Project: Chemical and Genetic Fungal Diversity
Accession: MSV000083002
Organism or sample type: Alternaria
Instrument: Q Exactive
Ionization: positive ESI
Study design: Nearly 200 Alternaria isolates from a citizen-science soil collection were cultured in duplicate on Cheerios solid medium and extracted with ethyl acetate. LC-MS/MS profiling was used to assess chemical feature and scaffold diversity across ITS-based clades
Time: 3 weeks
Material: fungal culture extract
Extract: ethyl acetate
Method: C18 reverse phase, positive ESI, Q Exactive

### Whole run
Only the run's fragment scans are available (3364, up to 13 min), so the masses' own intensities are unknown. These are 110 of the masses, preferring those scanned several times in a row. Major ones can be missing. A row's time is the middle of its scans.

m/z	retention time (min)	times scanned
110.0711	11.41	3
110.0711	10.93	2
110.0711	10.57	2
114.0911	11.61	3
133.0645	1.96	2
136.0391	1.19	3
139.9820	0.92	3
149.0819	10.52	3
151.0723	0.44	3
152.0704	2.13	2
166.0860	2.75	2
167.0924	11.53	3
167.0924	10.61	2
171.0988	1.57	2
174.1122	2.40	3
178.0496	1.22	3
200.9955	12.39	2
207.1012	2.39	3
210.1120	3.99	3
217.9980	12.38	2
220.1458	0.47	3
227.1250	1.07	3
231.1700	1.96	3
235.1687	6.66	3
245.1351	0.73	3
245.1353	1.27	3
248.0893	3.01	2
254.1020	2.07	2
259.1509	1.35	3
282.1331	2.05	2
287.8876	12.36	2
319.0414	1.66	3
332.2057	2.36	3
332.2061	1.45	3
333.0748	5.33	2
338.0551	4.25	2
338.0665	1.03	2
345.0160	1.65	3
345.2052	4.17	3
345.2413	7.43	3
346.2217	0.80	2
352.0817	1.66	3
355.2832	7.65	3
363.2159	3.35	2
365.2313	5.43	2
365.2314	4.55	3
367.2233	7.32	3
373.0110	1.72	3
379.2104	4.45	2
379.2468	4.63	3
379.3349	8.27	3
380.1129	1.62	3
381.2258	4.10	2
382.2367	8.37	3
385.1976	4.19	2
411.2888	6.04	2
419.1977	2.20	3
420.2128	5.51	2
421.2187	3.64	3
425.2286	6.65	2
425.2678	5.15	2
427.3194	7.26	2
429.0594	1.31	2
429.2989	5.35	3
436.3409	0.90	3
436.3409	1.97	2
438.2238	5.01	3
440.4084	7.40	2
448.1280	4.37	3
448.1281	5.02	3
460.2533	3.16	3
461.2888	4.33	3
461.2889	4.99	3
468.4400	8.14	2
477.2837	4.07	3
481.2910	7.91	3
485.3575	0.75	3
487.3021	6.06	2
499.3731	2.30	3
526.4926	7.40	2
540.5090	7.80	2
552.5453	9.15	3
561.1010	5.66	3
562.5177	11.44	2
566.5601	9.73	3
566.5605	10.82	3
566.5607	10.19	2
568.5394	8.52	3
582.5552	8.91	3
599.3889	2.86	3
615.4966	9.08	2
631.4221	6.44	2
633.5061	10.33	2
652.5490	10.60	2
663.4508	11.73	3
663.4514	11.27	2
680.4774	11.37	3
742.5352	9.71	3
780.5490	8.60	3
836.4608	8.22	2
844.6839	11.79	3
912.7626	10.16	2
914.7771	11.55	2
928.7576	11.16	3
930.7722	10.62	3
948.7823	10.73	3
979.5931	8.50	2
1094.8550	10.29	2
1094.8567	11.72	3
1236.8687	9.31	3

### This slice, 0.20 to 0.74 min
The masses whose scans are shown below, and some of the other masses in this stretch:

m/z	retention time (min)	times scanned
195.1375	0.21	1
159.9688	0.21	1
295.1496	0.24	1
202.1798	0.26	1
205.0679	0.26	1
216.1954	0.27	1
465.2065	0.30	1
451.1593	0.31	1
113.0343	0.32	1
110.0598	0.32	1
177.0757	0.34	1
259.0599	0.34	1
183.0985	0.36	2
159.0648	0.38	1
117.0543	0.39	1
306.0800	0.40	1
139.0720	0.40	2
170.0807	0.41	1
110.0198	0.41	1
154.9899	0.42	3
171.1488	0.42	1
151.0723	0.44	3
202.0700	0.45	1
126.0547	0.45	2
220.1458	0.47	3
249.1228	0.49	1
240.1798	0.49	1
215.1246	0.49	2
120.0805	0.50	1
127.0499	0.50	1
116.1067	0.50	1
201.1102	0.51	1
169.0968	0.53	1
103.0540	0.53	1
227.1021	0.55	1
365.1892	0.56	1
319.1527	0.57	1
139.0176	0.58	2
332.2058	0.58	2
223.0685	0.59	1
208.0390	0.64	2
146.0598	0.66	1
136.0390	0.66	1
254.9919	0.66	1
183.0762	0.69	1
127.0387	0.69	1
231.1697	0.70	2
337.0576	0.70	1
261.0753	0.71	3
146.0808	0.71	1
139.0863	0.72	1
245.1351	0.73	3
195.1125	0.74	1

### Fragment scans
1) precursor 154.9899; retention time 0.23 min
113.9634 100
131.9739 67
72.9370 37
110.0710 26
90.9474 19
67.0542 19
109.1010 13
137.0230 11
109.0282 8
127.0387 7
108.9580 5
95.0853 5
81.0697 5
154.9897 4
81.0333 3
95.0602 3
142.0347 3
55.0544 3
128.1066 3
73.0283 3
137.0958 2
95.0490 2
Likely inorganic or metal-containing ion. Confidence 0.80.

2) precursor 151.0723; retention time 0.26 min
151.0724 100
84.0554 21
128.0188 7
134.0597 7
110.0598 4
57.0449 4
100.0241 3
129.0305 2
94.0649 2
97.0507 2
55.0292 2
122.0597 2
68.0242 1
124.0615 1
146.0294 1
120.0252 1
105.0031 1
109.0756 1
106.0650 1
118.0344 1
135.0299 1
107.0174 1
Small ions: 122.0597 C7H8NO+, 110.0598 C6H8NO+, 97.0507 C3H5N4+, 94.0649 C6H8N+, 84.0554 C3H6N3+, 68.0242 C2H2N3+, 57.0449 C2H5N2+.

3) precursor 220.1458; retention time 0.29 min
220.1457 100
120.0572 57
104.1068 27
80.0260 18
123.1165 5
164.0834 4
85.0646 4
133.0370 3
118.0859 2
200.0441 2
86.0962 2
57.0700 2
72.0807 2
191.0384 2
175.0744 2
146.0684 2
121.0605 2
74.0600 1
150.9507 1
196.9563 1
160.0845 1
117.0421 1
C11H23ClNO+; most likely C11H22ClNO as [M+H]+. No structure assigned. Confidence 0.74.
Possible structures for C11H22ClNO [M+H]+ (probability):
  0.16 CC1(C)CC(O)CC(C)(C)N1CCCl (in silico)
  0.84 not listed
Annotated peaks:
  80.0260 C2H7ClN+
  85.0646 C5H9O+
  104.1068 C5H14NO+
  120.0572 C5H11ClN+
  123.1165 C9H15+
  164.0834 C7H15ClNO+
  220.1457 C11H23ClNO+ (precursor)

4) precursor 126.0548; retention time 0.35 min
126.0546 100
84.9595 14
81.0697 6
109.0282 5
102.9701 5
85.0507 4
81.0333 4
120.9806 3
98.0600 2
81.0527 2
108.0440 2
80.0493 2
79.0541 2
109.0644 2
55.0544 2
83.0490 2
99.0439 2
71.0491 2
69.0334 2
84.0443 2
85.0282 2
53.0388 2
The ion is C6H8NO2+.

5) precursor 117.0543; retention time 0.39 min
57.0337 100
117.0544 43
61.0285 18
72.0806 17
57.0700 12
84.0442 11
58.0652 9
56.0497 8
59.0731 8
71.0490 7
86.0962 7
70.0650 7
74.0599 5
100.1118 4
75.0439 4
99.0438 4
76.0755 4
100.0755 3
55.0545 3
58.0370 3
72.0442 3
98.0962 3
C5H9O3+; most likely C5H8O3 as [M+H]+. No structure assigned. Confidence 0.84.
Annotated peaks:
  57.0337 C3H5O+
  61.0285 C2H5O2+
  71.0490 C4H7O+
  117.0544 C5H9O3+ (precursor)

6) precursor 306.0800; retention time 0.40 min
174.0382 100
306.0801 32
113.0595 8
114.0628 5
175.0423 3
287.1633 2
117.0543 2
[M+Na]+ of C10H13N5O5; probably Guanosine, Nc1nc2c(ncn2C2OC(CO)C(O)C2O)c(=O)[nH]1 or a near isomer. Confidence 0.76. Likely class: Purine nucleosides.
Possible structures for C10H13N5O5 [M+Na]+ (probability):
  0.38 Guanosine, Nc1nc2c(ncn2C2OC(CO)C(O)C2O)c(=O)[nH]1
  0.62 not listed
Annotated peaks:
  113.0595 C6H9O2+
  174.0382 C5H5N5NaO+
  306.0801 C10H13N5NaO5+ (precursor)

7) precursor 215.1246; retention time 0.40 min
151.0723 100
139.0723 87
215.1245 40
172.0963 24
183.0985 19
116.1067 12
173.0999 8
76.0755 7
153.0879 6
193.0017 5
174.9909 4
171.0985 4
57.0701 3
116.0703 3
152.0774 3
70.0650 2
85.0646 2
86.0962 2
Tentatively 2-N,4-N-bis(methoxymethyl)-1,3,5-triazine-2,4,6-triamine, COCNc1nc(N)nc(NCOC)n1 (C7H14N6O2, [M+H]+). Confidence 0.67. Likely class: Triazines.
Possible structures for C7H14N6O2 [M+H]+ (probability):
  0.67 2-N,4-N-bis(methoxymethyl)-1,3,5-triazine-2,4,6-triamine, COCNc1nc(N)nc(NCOC)n1
  0.10 2-N,2-N-bis(methoxymethyl)-1,3,5-triazine-2,4,6-triamine, COCN(COC)c1nc(N)nc(N)n1
  0.23 not listed
Annotated peaks:
  76.0755 C3H10NO+
  183.0985 C6H11N6O+
  215.1245 C7H15N6O2+ (precursor)

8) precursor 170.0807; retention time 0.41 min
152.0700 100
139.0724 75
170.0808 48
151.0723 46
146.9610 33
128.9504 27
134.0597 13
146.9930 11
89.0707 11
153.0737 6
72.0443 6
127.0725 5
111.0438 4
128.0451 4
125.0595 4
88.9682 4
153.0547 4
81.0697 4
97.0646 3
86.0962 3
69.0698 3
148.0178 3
C8H12NO3+; most likely C8H11NO3 as [M+H]+. No structure assigned. Much of the strong signal is not assigned to this ion.

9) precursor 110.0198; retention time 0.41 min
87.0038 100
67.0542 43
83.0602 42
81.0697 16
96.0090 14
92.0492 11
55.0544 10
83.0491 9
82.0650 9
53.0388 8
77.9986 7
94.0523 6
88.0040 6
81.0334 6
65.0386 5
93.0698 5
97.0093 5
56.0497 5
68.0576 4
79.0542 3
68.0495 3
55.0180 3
Not annotated.

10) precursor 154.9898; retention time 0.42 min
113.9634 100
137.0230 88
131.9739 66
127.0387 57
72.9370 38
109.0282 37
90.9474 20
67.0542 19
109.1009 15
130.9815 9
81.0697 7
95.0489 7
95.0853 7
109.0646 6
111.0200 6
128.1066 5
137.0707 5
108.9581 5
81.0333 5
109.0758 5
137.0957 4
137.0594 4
Likely iron adduct ion: FeC4H7N2O+. Confidence 0.93.

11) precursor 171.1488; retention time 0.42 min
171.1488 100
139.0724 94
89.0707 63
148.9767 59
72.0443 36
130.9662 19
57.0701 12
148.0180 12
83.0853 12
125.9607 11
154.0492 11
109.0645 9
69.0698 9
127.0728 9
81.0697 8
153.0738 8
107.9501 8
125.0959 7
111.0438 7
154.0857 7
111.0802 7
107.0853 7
Ion formula probably C9H19N2O+.

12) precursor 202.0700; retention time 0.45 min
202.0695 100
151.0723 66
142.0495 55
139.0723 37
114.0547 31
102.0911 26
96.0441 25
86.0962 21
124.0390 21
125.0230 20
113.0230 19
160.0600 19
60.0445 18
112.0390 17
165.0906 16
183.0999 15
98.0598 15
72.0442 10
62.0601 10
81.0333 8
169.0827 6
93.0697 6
Ion formula probably C8H12NO5+. Confidence 0.79.
Possible structures for C8H13NO6 [M+H-H2O]+ (probability):
  0.18 CC(=O)NC1C(=O)OC(CO)C(O)C1O
  0.82 not listed
Annotated peaks:
  60.0445 C2H6NO+
  62.0601 C2H8NO+
  72.0442 C3H6NO+
  81.0333 C5H5O+
  86.0962 C5H12N+
  93.0697 C7H9+
  96.0441 C5H6NO+
  98.0598 C5H8NO+
  102.0911 C5H12NO+
  112.0390 C5H6NO2+
  113.0230 C5H5O3+
  114.0547 C5H8NO2+
  124.0390 C6H6NO2+
  125.0230 C6H5O3+
  142.0495 C6H8NO3+
  160.0600 C6H10NO4+
  202.0695 C8H12NO5+ (precursor)

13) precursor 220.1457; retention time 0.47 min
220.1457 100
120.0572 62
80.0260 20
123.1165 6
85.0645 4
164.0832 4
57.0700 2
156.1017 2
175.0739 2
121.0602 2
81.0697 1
C11H23ClNO+; most likely C11H22ClNO as [M+H]+. No structure assigned. Confidence 0.79.
Possible structures for C11H22ClNO [M+H]+ (probability):
  0.18 CC1(C)CC(O)CC(C)(C)N1CCCl (in silico)
  0.82 not listed
Annotated peaks:
  80.0260 C2H7ClN+
  85.0645 C5H9O+
  120.0572 C5H11ClN+
  123.1165 C9H15+
  164.0832 C7H15ClNO+
  220.1457 C11H23ClNO+ (precursor)

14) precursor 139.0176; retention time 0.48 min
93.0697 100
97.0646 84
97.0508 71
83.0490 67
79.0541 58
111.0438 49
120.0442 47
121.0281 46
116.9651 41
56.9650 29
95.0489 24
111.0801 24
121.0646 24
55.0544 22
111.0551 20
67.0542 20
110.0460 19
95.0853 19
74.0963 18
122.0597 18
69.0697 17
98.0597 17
Small ions: 55.0544 C4H7+.

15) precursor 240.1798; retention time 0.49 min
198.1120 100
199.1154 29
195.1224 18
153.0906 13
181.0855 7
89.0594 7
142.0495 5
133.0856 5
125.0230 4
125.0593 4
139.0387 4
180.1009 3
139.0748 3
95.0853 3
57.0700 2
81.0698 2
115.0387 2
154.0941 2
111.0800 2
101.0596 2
Ion formula probably C10H26NO5+. A better scan would help confirm this. Much of the strong signal is not assigned to this ion.

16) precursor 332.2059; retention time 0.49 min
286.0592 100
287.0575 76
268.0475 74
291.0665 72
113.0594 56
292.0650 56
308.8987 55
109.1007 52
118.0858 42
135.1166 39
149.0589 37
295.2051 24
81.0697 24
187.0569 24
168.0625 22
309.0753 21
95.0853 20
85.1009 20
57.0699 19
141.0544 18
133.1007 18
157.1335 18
Ion formula probably C16H30NO6+. A better scan would help confirm this.

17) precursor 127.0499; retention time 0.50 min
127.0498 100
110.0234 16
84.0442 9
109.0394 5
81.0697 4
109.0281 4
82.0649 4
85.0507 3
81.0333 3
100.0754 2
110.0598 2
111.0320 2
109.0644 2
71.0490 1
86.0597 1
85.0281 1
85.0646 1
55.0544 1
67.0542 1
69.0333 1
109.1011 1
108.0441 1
Likely Thymine, Cc1cnc(O)nc1O (C5H6N2O2, [M+H]+). Confidence 0.84. Likely class: Diazines.
Possible structures for C5H6N2O2 [M+H]+ (probability):
  0.84 Thymine, Cc1cnc(O)nc1O
  0.16 not listed
Annotated peaks:
  55.0544 C4H7+
  69.0333 C4H5O+
  71.0490 C4H7O+
  84.0442 C4H6NO+
  85.0281 C4H5O2+
  109.0394 C5H5N2O+
  110.0234 C5H4NO2+
  127.0498 C5H7N2O2+ (precursor)

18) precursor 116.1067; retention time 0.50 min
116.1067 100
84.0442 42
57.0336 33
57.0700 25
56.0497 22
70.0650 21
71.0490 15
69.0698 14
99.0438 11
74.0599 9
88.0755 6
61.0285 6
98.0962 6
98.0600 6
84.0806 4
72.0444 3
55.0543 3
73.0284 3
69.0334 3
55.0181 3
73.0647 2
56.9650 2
The ion is C6H14NO+. Confidence 1.00.
Annotated peaks:
  55.0181 C3H3O+
  55.0543 C4H7+
  56.0497 C3H6N+
  57.0336 C3H5O+
  57.0700 C4H9+
  69.0698 C5H9+
  70.0650 C4H8N+
  71.0490 C4H7O+
  72.0444 C3H6NO+
  73.0647 C4H9O+
  74.0599 C3H8NO+
  84.0806 C5H10N+
  88.0755 C4H10NO+
  98.0962 C6H12N+
  116.1067 C6H14NO+ (precursor)

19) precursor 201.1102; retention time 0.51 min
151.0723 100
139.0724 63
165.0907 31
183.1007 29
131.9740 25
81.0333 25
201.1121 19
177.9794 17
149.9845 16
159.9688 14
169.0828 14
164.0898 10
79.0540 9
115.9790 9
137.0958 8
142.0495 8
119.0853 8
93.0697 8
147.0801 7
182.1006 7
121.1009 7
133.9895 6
C10H17O4+; most likely C10H16O4 as [M+H]+. No structure assigned. Much of the strong signal is not assigned to this ion.

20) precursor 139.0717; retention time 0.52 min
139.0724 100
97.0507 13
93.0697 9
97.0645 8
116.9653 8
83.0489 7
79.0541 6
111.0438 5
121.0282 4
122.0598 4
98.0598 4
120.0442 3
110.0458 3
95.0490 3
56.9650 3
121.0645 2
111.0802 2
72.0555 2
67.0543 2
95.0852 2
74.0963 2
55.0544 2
The ion is C4H7N6+. A better scan would help confirm this.

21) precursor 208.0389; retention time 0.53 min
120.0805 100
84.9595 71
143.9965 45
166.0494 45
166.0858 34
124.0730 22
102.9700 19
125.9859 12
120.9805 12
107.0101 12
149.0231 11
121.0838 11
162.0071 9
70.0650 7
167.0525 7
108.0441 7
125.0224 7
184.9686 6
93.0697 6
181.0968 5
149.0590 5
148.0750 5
Small ions: 70.0650 C4H8N+.

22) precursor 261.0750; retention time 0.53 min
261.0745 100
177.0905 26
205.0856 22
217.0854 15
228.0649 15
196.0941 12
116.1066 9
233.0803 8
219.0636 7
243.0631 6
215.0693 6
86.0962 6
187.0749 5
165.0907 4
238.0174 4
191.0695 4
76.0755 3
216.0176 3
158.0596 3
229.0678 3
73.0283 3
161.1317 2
Neutral losses: CO to 233.0803, C2H2O to 219.0636, CO2 to 217.0854, CH2O2 to 215.0693. Small ions: 116.1066 C6H14NO+, 86.0962 C5H12N+, 76.0755 C3H10NO+, 73.0283 C3H5O2+. Often a marker: 86.0962 (leucine or isoleucine immonium); isomers are possible.

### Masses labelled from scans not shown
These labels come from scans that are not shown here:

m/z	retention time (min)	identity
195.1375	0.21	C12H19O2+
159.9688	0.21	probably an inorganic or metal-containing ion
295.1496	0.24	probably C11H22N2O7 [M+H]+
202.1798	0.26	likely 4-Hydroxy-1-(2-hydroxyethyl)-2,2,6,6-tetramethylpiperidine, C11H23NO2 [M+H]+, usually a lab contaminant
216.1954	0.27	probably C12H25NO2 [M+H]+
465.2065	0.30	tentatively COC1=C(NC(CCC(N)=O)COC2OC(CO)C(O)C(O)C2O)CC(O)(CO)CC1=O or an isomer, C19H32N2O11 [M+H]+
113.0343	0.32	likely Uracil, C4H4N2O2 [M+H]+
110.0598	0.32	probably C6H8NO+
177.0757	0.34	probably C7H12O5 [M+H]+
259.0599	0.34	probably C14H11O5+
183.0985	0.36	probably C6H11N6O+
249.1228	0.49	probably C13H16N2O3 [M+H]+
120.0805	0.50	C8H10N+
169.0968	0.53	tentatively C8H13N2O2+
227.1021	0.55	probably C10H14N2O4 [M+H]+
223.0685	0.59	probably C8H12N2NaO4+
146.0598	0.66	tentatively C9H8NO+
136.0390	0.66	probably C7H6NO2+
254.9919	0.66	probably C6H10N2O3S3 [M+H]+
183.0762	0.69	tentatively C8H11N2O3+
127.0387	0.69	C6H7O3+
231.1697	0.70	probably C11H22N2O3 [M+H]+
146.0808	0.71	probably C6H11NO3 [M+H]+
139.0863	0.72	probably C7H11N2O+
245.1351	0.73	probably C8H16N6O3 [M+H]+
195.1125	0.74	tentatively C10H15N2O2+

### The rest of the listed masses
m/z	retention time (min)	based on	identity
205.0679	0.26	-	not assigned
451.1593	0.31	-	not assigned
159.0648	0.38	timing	probably [M+H-H2O]+ of the molecule that gives 177.0757 (C7H12O5)
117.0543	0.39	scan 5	probably C5H8O3 [M+H]+
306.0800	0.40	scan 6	likely Guanosine or an isomer, C10H13N5O5 [M+Na]+
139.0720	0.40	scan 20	probably C4H7N6+
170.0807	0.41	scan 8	probably C8H11NO3 [M+H]+ (the spectrum may be mixed)
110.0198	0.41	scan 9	not assigned
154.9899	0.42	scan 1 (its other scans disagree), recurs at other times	probably an inorganic or metal-containing ion (perhaps background, or a peak's tail)
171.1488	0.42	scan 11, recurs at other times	tentatively C9H19N2O+ (perhaps background, or a peak's tail)
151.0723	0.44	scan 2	not assigned
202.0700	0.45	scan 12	tentatively C8H12NO5+
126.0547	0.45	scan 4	probably C6H8NO2+
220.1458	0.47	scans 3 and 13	probably C11H22ClNO [M+H]+
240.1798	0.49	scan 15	tentatively C10H26NO5+ (the spectrum may be mixed)
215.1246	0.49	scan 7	tentatively 2-N,4-N-bis(methoxymethyl)-1,3,5-triazine-2,4,6-triamine, C7H14N6O2 [M+H]+, usually a lab contaminant
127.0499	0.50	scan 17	likely Thymine, C5H6N2O2 [M+H]+
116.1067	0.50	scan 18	C6H14NO+
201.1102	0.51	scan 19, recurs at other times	probably C10H16O4 [M+H]+ (the spectrum may be mixed) (perhaps background, or a peak's tail)
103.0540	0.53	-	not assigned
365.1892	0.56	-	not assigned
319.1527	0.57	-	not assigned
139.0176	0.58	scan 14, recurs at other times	not assigned (perhaps background, or a peak's tail)
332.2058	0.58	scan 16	tentatively C16H30NO6+
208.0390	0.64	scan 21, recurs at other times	not assigned (perhaps background, or a peak's tail)
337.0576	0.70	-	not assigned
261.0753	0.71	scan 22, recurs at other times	not assigned (perhaps background, or a peak's tail)

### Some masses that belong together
- At 0.34 min, 2 masses probably come from one molecule, C7H12O5: 177.0757 [M+H]+ and 159.0648 [M+H-H2O]+.